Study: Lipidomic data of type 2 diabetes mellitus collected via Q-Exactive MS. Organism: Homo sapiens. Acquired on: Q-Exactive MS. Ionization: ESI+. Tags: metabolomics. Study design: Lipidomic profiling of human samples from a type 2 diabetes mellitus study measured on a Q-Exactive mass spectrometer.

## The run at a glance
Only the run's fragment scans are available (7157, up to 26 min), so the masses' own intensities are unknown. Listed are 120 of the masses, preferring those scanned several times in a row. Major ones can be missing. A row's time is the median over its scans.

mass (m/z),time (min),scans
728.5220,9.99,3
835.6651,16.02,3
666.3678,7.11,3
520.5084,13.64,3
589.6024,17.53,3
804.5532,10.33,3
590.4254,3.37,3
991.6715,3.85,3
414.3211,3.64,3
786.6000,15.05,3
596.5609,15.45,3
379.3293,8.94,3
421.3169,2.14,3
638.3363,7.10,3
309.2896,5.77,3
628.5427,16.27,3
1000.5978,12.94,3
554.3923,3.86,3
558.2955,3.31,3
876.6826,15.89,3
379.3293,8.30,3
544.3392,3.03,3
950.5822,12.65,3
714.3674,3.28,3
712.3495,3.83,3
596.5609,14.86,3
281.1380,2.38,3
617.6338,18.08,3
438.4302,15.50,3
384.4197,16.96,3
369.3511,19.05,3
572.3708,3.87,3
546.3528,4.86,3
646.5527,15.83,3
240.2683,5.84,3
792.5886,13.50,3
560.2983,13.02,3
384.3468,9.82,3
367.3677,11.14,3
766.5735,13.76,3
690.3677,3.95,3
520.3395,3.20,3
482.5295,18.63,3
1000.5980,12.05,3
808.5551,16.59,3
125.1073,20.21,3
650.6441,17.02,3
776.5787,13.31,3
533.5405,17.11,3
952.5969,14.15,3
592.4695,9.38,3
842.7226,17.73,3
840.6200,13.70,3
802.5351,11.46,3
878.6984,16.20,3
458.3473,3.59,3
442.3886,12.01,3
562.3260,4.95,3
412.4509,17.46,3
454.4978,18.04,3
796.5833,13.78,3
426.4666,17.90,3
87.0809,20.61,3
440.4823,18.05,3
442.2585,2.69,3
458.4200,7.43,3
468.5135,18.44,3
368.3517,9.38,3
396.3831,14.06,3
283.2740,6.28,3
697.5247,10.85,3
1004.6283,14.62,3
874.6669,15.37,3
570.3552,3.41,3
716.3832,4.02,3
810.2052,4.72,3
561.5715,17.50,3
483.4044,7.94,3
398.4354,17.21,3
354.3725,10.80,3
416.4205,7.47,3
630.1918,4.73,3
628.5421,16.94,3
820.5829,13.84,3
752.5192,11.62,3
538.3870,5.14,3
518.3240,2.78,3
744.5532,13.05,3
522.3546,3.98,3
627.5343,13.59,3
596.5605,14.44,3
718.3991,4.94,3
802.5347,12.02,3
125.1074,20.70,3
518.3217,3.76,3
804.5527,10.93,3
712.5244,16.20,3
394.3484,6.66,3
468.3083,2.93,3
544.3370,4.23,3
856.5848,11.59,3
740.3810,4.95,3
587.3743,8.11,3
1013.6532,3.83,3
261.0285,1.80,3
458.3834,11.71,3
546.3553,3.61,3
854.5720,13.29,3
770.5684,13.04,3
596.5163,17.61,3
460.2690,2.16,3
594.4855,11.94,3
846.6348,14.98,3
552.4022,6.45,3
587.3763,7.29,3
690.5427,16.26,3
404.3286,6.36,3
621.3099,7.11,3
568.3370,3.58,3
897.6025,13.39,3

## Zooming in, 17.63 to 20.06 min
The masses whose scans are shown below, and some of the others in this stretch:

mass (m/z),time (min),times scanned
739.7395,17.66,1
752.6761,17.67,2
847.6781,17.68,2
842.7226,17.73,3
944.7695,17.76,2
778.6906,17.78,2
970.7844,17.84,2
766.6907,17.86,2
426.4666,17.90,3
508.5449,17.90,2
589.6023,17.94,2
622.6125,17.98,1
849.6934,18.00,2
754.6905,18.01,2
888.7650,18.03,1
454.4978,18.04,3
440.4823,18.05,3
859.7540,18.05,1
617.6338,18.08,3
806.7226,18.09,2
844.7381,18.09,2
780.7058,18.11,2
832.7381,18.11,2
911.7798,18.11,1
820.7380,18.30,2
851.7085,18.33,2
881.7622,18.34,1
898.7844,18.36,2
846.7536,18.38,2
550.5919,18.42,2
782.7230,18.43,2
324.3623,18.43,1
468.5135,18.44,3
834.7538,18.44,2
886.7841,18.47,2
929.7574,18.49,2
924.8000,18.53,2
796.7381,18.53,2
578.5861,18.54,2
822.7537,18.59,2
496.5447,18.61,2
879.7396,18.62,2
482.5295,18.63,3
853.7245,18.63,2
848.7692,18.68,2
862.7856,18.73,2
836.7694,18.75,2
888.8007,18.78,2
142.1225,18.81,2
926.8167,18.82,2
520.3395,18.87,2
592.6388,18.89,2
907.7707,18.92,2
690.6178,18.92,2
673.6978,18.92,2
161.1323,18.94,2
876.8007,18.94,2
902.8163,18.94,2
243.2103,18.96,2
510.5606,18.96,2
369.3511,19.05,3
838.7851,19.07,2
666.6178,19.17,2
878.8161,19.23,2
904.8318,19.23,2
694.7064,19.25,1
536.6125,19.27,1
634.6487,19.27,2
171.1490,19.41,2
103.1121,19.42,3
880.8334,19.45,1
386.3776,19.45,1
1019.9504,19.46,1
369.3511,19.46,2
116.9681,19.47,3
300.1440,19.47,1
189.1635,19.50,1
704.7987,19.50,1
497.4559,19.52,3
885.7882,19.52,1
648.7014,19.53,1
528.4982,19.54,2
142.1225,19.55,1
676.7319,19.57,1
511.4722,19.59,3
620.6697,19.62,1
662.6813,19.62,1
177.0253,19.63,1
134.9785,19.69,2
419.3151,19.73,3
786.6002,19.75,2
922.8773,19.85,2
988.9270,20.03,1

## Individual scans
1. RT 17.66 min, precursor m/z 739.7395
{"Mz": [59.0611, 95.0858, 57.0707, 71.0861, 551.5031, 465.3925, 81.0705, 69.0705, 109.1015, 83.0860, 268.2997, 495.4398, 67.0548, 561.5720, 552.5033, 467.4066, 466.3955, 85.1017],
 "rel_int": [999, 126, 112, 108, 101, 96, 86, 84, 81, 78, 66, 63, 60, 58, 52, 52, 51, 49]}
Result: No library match. No confident formula. Fragments with one fitting formula: 109.1015 C8H13+, 95.0858 C7H11+, 83.0860 C6H11+, 81.0705 C6H9+, 71.0861 C5H11+, 69.0705 C5H9+, 67.0548 C5H7+.

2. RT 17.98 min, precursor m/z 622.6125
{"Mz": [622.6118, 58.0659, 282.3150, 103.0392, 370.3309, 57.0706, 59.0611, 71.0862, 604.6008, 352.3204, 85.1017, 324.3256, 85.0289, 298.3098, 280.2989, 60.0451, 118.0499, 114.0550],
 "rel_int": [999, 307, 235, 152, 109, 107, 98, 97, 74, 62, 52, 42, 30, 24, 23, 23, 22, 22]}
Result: Ion formula probably C40H80NO3+. Confidence 0.90.
Fragment ions:
57.0706: C4H9+
58.0659: C3H8N+
60.0451: C2H6NO+
71.0862: C5H11+
85.0289: C4H5O2+
85.1017: C6H13+
103.0392: C4H7O3+
114.0550: C5H8NO2+
118.0499: C4H8NO3+
622.6118: C40H80NO3+ (precursor)

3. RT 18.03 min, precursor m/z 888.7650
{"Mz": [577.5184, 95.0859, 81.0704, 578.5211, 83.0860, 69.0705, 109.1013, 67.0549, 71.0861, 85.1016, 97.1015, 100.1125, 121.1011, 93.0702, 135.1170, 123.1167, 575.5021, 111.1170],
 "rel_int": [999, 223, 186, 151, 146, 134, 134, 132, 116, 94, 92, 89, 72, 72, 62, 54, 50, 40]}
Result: Ion formula C55H102NO7+; adduct and structure open.

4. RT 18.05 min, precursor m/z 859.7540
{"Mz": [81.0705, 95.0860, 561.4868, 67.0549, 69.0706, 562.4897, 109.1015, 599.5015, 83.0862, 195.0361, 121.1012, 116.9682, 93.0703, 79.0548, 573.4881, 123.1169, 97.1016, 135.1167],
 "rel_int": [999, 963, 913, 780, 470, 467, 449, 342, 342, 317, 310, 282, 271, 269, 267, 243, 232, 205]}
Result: Ion formula probably C54H100NO6+.

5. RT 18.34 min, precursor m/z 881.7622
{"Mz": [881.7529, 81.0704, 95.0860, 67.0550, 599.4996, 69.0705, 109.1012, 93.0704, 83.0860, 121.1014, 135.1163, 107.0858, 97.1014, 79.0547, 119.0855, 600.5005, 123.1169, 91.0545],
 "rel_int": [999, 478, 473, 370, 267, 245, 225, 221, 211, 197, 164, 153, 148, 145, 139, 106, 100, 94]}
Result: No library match. No confident formula. Fragments with one fitting formula: 123.1169 C9H15+, 121.1014 C9H13+, 119.0855 C9H11+, 109.1012 C8H13+, 107.0858 C8H11+, 97.1014 C7H13+, 95.0860 C7H11+, 93.0704 C7H9+, 91.0545 C7H7+, 83.0860 C6H11+, 81.0704 C6H9+, 79.0547 C6H7+, 69.0705 C5H9+. Often a marker: 91.0545 (benzyl or tropylium); isomers are possible.

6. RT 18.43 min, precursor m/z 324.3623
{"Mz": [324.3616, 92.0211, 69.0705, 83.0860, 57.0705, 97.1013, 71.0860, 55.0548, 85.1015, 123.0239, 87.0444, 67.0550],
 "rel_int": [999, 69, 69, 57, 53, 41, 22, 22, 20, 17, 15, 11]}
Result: Ion formula C22H46N+; adduct and structure open. Confidence 1.00.
Fragment ions:
55.0548: C4H7+
57.0705: C4H9+
67.0550: C5H7+
69.0705: C5H9+
71.0860: C5H11+
83.0860: C6H11+
85.1015: C6H13+
97.1013: C7H13+
324.3616: C22H46N+ (precursor)

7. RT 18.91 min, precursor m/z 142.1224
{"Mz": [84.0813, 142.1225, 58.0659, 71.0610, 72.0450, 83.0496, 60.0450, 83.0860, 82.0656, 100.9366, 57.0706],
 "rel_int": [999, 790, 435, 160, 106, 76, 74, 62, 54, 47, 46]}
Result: Ion C8H16NO+, likely [M+H]+ of C8H15NO; structure open. Confidence 0.71.
Fragment ions:
57.0706: C4H9+ (C4H7NO lost)
58.0659: C3H8N+ (C5H8O lost)
60.0450: C2H6NO+ (C6H10 lost)
72.0450: C3H6NO+ (C5H10 lost)
82.0656: C5H8N+ (C3H8O lost)
83.0496: C5H7O+ (C3H9N lost)
83.0860: C6H11+ (C2H5NO lost)
84.0813: C5H10N+ (C3H6O lost)
142.1225: C8H16NO+ (precursor)

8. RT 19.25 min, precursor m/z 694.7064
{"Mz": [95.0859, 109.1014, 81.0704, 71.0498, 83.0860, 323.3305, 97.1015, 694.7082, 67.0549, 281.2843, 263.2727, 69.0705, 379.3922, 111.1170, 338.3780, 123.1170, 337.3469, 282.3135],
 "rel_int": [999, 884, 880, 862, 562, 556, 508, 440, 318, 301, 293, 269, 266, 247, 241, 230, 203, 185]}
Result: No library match. Formula candidates: C45H92NO3+, score 0.81. Under C45H92NO3+: fragment formulas: 338.3780 C23H48N+, 337.3469 C23H45O+, 323.3305 C22H43O+, 281.2843 C19H37O+, 123.1170 C9H15+, 111.1170 C8H15+, 109.1014 C8H13+, 97.1015 C7H13+, 95.0859 C7H11+, 83.0860 C6H11+, 81.0704 C6H9+, 71.0498 C4H7O+, 69.0705 C5H9+, 67.0549 C5H7+.

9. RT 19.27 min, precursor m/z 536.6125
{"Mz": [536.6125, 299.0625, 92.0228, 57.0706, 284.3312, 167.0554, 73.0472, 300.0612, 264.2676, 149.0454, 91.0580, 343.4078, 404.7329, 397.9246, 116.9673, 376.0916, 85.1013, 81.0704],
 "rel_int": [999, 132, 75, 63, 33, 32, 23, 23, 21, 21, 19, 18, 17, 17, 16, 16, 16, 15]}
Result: Ion formula probably C37H78N+.

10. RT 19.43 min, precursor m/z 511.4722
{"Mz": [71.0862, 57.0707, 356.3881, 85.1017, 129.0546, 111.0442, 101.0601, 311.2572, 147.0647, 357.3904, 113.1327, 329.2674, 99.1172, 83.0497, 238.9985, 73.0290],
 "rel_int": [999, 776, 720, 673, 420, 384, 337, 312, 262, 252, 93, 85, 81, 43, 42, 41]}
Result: Ion formula C32H63O4+; adduct and structure open. Confidence 0.92. Class: Fatty Acyls.
Fragment ions:
57.0707: C4H9+
71.0862: C5H11+
73.0290: C3H5O2+
83.0497: C5H7O+
85.1017: C6H13+
99.1172: C7H15+
101.0601: C5H9O2+
111.0442: C6H7O2+
113.1327: C8H17+
129.0546: C6H9O3+
147.0647: C6H11O4+

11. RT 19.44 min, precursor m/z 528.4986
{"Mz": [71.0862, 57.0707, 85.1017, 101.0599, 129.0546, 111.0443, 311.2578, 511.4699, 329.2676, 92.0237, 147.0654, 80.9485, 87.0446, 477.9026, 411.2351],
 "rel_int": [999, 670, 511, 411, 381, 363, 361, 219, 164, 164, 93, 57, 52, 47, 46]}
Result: Ion C32H66NO4+, likely [M+NH4]+ of C32H62O4; structure open. Confidence 0.98. Class: Fatty Acyls.
Possible structures for C32H62O4 [M+NH4]+ (probability):
bis(11-methyldodecyl) hexanedioate, CC(C)CCCCCCCCCCOC(=O)CCCCC(=O)OCCCCCCCCCCC(C)C: 23%
ditridecyl hexanedioate, CCCCCCCCCCCCCOC(=O)CCCCC(=O)OCCCCCCCCCCCCC: 6%
bis(3-butylnonyl) hexanedioate, CCCCCCC(CCCC)CCOC(=O)CCCCC(=O)OCCC(CCCC)CCCCCC: 5%
not listed: 66%
Fragment ions:
57.0707: C4H9+
71.0862: C5H11+
85.1017: C6H13+
87.0446: C4H7O2+
101.0599: C5H9O2+
111.0443: C6H7O2+
129.0546: C6H9O3+
147.0654: C6H11O4+

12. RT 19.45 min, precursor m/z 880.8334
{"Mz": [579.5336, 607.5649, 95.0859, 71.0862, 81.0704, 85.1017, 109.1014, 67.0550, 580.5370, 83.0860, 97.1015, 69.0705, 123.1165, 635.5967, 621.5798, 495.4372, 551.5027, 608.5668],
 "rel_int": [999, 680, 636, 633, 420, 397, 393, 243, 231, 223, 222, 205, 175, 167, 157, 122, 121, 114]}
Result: Lipid: TG 52:0 (C55H106O6, [M+NH4]+).
Fragment ions:
67.0550: C5H7+
69.0705: C5H9+
71.0862: C5H11+
81.0704: C6H9+
83.0860: C6H11+
85.1017: C6H13+
95.0859: C7H11+
97.1015: C7H13+
109.1014: C8H13+
123.1165: C9H15+
635.5967: C41H79O4+

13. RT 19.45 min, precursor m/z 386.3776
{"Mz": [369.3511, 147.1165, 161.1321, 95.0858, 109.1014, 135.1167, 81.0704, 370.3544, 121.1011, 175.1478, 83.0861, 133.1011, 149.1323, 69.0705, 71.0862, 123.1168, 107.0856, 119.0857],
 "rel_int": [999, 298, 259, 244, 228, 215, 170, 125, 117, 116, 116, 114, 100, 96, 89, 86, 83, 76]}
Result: Ion formula C27H48N+; adduct and structure open. Confidence 1.00. Class: Steroids and steroid derivatives.
Fragment ions:
69.0705: C5H9+
71.0862: C5H11+
81.0704: C6H9+
83.0861: C6H11+
95.0858: C7H11+
107.0856: C8H11+
109.1014: C8H13+
119.0857: C9H11+
121.1011: C9H13+
123.1168: C9H15+
133.1011: C10H13+
135.1167: C10H15+
147.1165: C11H15+
149.1323: C11H17+
161.1321: C12H17+
175.1478: C13H19+

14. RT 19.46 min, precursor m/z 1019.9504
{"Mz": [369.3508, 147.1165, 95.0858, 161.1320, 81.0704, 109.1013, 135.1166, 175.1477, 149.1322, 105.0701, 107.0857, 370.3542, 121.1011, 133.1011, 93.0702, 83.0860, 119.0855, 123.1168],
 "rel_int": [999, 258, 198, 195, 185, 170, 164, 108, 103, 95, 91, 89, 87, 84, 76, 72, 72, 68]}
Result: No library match. No confident formula. Fragments with one fitting formula: 135.1166 C10H15+, 133.1011 C10H13+, 123.1168 C9H15+, 121.1011 C9H13+, 119.0855 C9H11+, 109.1013 C8H13+, 107.0857 C8H11+, 105.0701 C8H9+, 95.0858 C7H11+, 93.0702 C7H9+, 83.0860 C6H11+, 81.0704 C6H9+.

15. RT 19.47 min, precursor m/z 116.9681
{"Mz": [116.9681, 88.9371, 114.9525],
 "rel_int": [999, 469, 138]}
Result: Reads as inorganic or metal-containing ion. Confidence 0.80.

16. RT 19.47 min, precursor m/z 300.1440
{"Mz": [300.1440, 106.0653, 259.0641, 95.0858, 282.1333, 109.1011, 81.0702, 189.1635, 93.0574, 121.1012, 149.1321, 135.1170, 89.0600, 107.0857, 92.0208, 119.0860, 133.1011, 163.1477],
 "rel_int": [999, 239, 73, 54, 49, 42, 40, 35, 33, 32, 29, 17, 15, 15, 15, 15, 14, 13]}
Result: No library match. No confident formula. Losses from the precursor: H2O to 282.1333. Fragments with one fitting formula: 135.1170 C10H15+, 133.1011 C10H13+, 121.1012 C9H13+, 119.0860 C9H11+, 109.1011 C8H13+, 107.0857 C8H11+, 106.0653 C7H8N+, 95.0858 C7H11+, 89.0600 C4H9O2+, 81.0702 C6H9+.

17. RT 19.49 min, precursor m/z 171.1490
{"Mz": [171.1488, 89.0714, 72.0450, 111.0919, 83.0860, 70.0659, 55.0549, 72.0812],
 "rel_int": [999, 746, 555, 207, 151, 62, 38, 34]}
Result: Ion C9H19N2O+, likely [M+H]+ of C9H18N2O; structure open. Confidence 0.92.
Possible structures for C9H18N2O [M+H]+ (probability):
3-Cyclohexyl-1,1-dimethylurea, CN(C)C(=O)NC1CCCCC1: 28%
not listed: 72%
Fragment ions:
55.0549: C4H7+ (C5H12N2O lost)
70.0659: C4H8N+ (C5H11NO lost)
72.0450: C3H6NO+ (C6H13N lost)
72.0812: C4H10N+ (C5H9NO lost)
83.0860: C6H11+ (C3H8N2O lost)
89.0714: C3H9N2O+ (C6H10 lost)
111.0919: C6H11N2+ (C3H8O lost)
171.1488: C9H19N2O+ (precursor)

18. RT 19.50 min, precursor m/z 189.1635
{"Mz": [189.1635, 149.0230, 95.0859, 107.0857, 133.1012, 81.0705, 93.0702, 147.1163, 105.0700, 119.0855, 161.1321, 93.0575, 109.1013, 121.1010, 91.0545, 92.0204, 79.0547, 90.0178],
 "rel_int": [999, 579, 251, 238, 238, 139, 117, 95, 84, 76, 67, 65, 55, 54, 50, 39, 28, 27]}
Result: Ion formula C14H21+; adduct and structure open. Confidence 1.00.
Fragment ions:
79.0547: C6H7+ (C8H14 lost)
81.0705: C6H9+ (C8H12 lost)
91.0545: C7H7+ (C7H14 lost)
93.0702: C7H9+ (C7H12 lost)
95.0859: C7H11+ (C7H10 lost)
105.0700: C8H9+ (C6H12 lost)
107.0857: C8H11+ (C6H10 lost)
109.1013: C8H13+ (C6H8 lost)
119.0855: C9H11+ (C5H10 lost)
121.1010: C9H13+ (C5H8 lost)
133.1012: C10H13+ (C4H8 lost)
147.1163: C11H15+ (C3H6 lost)
161.1321: C12H17+ (C2H4 lost)
189.1635: C14H21+ (precursor)

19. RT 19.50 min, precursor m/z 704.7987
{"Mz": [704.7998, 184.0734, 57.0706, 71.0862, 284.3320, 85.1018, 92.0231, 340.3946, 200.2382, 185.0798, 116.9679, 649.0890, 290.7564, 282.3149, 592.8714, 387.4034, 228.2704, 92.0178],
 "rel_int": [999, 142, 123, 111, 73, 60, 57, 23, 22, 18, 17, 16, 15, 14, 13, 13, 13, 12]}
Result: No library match. No confident formula. Fragments with one fitting formula: 85.1018 C6H13+, 71.0862 C5H11+.

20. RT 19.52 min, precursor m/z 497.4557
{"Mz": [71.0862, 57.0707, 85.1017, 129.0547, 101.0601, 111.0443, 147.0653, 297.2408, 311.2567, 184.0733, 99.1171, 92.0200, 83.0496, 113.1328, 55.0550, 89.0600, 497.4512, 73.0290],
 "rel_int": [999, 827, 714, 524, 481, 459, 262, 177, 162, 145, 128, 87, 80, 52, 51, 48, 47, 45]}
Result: Ion formula C31H61O4+; adduct and structure open. Confidence 0.99. Class: Fatty Acyls.
Fragment ions:
55.0550: C4H7+
57.0707: C4H9+
71.0862: C5H11+
73.0290: C3H5O2+
83.0496: C5H7O+
85.1017: C6H13+
99.1171: C7H15+
101.0601: C5H9O2+
111.0443: C6H7O2+
113.1328: C8H17+
129.0547: C6H9O3+
147.0653: C6H11O4+

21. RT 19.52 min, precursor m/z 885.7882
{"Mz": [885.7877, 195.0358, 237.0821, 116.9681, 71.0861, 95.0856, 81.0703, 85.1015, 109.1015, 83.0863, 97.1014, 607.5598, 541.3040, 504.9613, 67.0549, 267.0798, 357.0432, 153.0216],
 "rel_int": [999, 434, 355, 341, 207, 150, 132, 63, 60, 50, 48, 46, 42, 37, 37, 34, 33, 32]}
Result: Comes out with scan 12, and the two masses fit one molecule, C55H106O6, as [M+NH4]+ there and [M+Na]+ here. That would make the ion C55H106NaO6+.

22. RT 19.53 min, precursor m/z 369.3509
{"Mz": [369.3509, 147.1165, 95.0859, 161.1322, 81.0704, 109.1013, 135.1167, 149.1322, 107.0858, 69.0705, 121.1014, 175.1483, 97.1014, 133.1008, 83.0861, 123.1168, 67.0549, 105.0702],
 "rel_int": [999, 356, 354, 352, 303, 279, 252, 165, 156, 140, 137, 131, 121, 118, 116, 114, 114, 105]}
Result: Ion formula C27H45+; adduct and structure open. Confidence 1.00. Class: Steroids and steroid derivatives.
Possible structures (probability):
Cholestan-3-One, CC(C)CCCC(C)C1CCC2C3CCC4CC(=O)CCC4(C)C3CCC12C as [M+H-H2O]+: 18%
5-beta-cholestan-3-beta,6-beta-diol, CC(C)CCCC(C)C1CCC2C3CC(O)C4CC(O)CCC4(C)C3CCC12C as [M+H-2H2O]+: 7%
5beta-cholestane-3alpha,7alpha-diol, CC(C)CCCC(C)C1CCC2C3C(O)CC4CC(O)CCC4(C)C3CCC12C as [M+H-2H2O]+: 6%
5alpha-Hydroxycholesterol, CC(C)CCCC(C)C1CCC2C3CCC4(O)CC(O)CCC4(C)C3CCC12C as [M+H-2H2O]+: 6%
CC(C)CCCC(C)C1CCC2C3CCC4CC(O)CC(O)C4(C)C3CCC12C as [M+H-2H2O]+: 5%
not listed: 58%
Fragment ions:
67.0549: C5H7+
69.0705: C5H9+
81.0704: C6H9+
83.0861: C6H11+
95.0859: C7H11+
97.1014: C7H13+
105.0702: C8H9+
107.0858: C8H11+
109.1013: C8H13+
121.1014: C9H13+
123.1168: C9H15+
133.1008: C10H13+
135.1167: C10H15+
147.1165: C11H15+
149.1322: C11H17+
161.1322: C12H17+
175.1483: C13H19+ (C14H26 lost)
369.3509: C27H45+ (precursor)

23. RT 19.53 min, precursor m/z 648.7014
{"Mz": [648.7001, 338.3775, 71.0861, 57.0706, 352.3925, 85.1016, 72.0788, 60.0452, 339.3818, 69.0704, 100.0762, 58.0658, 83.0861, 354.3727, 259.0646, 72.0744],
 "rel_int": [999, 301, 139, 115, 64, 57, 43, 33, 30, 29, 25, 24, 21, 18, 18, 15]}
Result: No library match. No confident formula. Fragments with one fitting formula: 100.0762 C5H10NO+, 85.1016 C6H13+, 83.0861 C6H11+, 71.0861 C5H11+, 69.0704 C5H9+, 58.0658 C3H8N+.

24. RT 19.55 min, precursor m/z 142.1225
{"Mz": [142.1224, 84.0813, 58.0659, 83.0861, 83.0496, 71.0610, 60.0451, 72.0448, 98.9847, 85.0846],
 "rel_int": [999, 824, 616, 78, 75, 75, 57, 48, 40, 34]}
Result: Ion C8H16NO+, likely [M+H]+ of C8H15NO; structure open. Confidence 0.71.
Fragment ions:
58.0659: C3H8N+ (C5H8O lost)
60.0451: C2H6NO+ (C6H10 lost)
72.0448: C3H6NO+ (C5H10 lost)
83.0496: C5H7O+ (C3H9N lost)
83.0861: C6H11+ (C2H5NO lost)
84.0813: C5H10N+ (C3H6O lost)
142.1224: C8H16NO+ (precursor)

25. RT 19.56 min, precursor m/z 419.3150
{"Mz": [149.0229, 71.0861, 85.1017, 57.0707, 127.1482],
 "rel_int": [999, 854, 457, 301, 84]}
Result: Ion C26H43O4+, likely [M+H]+ of C26H42O4; structure open. Confidence 0.98. Class: Benzene and substituted derivatives.
Fragment ions:
57.0707: C4H9+
71.0861: C5H11+
85.1017: C6H13+
127.1482: C9H19+
149.0229: C8H5O3+

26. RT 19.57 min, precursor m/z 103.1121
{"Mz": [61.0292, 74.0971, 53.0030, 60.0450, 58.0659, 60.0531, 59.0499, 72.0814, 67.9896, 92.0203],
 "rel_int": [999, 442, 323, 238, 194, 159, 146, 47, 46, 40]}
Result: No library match. No confident formula. Fragments with one fitting formula: 74.0971 C4H12N+.

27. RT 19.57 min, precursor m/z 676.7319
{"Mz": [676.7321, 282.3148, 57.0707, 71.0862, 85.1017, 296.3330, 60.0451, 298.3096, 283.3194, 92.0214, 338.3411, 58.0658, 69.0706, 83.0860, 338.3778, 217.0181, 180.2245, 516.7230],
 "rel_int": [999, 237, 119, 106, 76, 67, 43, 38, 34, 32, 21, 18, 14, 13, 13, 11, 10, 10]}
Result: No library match. No confident formula. Fragments with one fitting formula: 85.1017 C6H13+, 83.0860 C6H11+, 71.0862 C5H11+, 69.0706 C5H9+, 60.0451 C2H6NO+.

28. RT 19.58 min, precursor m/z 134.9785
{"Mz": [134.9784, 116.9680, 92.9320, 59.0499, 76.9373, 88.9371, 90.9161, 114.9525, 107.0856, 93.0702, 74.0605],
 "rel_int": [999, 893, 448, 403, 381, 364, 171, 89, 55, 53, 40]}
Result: Reads as inorganic or metal-containing ion. Confidence 0.80.

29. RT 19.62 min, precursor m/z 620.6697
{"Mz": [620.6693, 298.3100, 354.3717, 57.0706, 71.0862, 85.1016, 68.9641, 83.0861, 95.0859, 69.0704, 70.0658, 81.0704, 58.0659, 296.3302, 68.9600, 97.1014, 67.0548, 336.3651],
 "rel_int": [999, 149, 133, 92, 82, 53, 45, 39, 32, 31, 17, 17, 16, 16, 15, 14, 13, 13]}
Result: Ion formula probably C42H86NO+. Confidence 0.55.
Possible structures for C42H85NO [M+H]+ (probability):
N-tricosylnonadecanamide, CCCCCCCCCCCCCCCCCCCCCCCNC(=O)CCCCCCCCCCCCCCCCCC: 17%
not listed: 83%
Fragment ions:
57.0706: C4H9+
58.0659: C3H8N+
67.0548: C5H7+
69.0704: C5H9+
70.0658: C4H8N+
71.0862: C5H11+
81.0704: C6H9+
83.0861: C6H11+
85.1016: C6H13+
95.0859: C7H11+
97.1014: C7H13+
620.6693: C42H86NO+ (precursor)

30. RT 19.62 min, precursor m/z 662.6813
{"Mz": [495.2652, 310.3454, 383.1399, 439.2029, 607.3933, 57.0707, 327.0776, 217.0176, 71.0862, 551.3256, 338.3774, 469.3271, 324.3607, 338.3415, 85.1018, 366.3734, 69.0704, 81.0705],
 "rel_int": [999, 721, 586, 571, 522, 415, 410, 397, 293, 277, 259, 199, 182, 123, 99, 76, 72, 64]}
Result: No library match. No confident formula. Fragments with one fitting formula: 85.1018 C6H13+, 81.0705 C6H9+, 71.0862 C5H11+, 69.0704 C5H9+.

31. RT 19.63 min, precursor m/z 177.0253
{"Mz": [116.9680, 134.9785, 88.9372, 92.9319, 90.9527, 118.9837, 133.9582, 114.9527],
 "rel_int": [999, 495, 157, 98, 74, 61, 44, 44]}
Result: Reads as inorganic or metal-containing ion. Confidence 0.80.

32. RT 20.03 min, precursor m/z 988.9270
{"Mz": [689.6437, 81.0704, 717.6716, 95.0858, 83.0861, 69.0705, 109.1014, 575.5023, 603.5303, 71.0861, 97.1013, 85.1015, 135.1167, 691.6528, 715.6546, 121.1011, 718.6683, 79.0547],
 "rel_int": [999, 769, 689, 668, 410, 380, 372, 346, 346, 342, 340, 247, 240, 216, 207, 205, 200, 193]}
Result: Ion formula probably C63H122NO6+.
Fragment ions:
69.0705: C5H9+
71.0861: C5H11+
79.0547: C6H7+
81.0704: C6H9+
83.0861: C6H11+
85.1015: C6H13+
95.0858: C7H11+
97.1013: C7H13+
109.1014: C8H13+
121.1011: C9H13+
135.1167: C10H15+
689.6437: C45H85O4+

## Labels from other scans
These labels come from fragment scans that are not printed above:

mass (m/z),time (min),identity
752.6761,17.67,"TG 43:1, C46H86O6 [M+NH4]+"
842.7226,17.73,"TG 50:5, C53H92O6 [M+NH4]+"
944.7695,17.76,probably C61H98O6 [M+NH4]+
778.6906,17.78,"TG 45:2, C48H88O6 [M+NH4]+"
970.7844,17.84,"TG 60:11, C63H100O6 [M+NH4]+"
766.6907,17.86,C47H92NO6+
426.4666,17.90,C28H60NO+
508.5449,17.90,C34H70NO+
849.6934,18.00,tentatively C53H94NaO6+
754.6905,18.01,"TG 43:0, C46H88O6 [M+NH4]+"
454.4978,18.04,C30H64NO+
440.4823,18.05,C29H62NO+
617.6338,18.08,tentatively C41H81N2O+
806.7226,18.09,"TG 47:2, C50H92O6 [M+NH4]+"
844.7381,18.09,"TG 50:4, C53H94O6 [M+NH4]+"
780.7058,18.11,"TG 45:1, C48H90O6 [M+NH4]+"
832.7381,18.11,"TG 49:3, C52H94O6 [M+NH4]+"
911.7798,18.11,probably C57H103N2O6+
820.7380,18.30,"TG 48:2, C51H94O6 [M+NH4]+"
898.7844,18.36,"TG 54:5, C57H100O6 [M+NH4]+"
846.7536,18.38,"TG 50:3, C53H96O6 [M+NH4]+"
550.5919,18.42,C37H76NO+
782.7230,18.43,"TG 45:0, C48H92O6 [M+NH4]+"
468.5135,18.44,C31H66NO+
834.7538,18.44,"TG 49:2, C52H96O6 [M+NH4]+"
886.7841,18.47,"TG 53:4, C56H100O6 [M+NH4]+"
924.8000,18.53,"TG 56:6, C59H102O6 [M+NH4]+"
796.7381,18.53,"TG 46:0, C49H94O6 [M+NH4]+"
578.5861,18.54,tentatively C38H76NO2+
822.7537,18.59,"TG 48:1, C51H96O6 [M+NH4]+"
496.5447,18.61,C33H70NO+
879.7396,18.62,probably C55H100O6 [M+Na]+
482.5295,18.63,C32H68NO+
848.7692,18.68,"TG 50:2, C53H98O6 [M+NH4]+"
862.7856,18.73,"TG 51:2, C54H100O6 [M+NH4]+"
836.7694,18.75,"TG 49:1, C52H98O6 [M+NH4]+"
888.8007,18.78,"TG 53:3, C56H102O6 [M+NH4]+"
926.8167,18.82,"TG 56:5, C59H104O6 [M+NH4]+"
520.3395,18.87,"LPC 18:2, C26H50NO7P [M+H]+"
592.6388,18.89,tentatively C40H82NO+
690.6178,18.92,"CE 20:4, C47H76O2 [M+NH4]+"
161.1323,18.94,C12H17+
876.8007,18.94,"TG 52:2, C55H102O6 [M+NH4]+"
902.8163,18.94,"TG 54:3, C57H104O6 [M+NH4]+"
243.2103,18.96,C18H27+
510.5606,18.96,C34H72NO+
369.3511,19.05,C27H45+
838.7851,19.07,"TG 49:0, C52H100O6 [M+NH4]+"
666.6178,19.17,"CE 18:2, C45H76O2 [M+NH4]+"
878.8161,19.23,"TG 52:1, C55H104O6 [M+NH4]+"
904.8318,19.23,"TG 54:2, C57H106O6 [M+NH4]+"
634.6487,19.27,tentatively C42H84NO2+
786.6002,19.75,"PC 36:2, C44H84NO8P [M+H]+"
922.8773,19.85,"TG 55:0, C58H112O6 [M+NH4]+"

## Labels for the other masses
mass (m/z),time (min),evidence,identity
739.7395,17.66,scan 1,not assigned
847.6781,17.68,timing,probably [M+Na]+ of the molecule that gives 842.7226 (TG 50:5)
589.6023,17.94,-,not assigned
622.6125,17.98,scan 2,tentatively C40H80NO3+
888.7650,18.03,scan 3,probably C55H102NO7+
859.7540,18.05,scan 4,perhaps an isotope peak of C54H100NO6+
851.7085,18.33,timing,probably [M+Na]+ of the molecule that gives 846.7536 (TG 50:3)
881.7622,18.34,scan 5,not assigned
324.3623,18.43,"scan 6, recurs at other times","C22H46N+ (perhaps background, or a peak's tail)"
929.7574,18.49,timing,probably [M+Na]+ of the molecule that gives 924.8000 (TG 56:6)
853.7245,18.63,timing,probably [M+Na]+ of the molecule that gives 848.7692 (TG 50:2)
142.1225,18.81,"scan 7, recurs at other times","probably C8H15NO [M+H]+ (perhaps background, or a peak's tail)"
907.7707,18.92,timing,probably [M+Na]+ of the molecule that gives 902.8163 (TG 54:3)
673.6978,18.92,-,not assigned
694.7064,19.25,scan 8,not assigned
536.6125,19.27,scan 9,tentatively C37H78N+
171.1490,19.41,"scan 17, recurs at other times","probably C9H18N2O [M+H]+ (perhaps background, or a peak's tail)"
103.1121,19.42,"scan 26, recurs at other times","not assigned (perhaps background, or a peak's tail)"
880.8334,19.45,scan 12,"TG 52:0, C55H106O6 [M+NH4]+"
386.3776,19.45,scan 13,C27H48N+
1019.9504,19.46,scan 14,not assigned
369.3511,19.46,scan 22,C27H45+
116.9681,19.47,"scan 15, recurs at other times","probably an inorganic or metal-containing ion (perhaps background, or a peak's tail)"
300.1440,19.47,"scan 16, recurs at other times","not assigned (perhaps background, or a peak's tail)"
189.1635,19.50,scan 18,C14H21+
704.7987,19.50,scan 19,not assigned
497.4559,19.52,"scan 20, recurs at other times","C31H61O4+ (perhaps background, or a peak's tail)"
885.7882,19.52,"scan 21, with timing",probably [M+Na]+ of the molecule that gives 880.8334 (TG 52:0)
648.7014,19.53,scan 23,not assigned
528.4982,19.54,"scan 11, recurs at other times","probably C32H62O4 [M+NH4]+ (perhaps background, or a peak's tail)"
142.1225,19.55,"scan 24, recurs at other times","probably C8H15NO [M+H]+ (perhaps background, or a peak's tail)"
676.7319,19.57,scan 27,not assigned
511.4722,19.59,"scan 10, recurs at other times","C32H63O4+ (perhaps background, or a peak's tail)"
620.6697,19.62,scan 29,tentatively C42H86NO+
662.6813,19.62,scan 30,not assigned
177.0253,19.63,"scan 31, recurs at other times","probably an inorganic or metal-containing ion (perhaps background, or a peak's tail)"
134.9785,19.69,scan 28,probably an inorganic or metal-containing ion
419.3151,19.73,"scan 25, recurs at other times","probably C26H42O4 [M+H]+ (perhaps background, or a peak's tail)"
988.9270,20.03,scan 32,tentatively C63H122NO6+

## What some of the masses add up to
- At 17.73 min, 2 masses probably come from one molecule, TG 50:5 (C53H92O6): 842.7226 [M+NH4]+ and 847.6781 [M+Na]+.
- At 18.38 min, 2 masses probably come from one molecule, TG 50:3 (C53H96O6): 846.7536 [M+NH4]+ and 851.7085 [M+Na]+.
- At 18.53 min, 2 masses probably come from one molecule, TG 56:6 (C59H102O6): 924.8000 [M+NH4]+ and 929.7574 [M+Na]+.
- At 18.68 min, 2 masses probably come from one molecule, TG 50:2 (C53H98O6): 848.7692 [M+NH4]+ and 853.7245 [M+Na]+.
- At 18.94 min, 2 masses probably come from one molecule, TG 54:3 (C57H104O6): 902.8163 [M+NH4]+ and 907.7707 [M+Na]+.
- At 19.45 min, 2 masses probably come from one molecule, TG 52:0 (C55H106O6): 880.8334 [M+NH4]+ and 885.7882 [M+Na]+.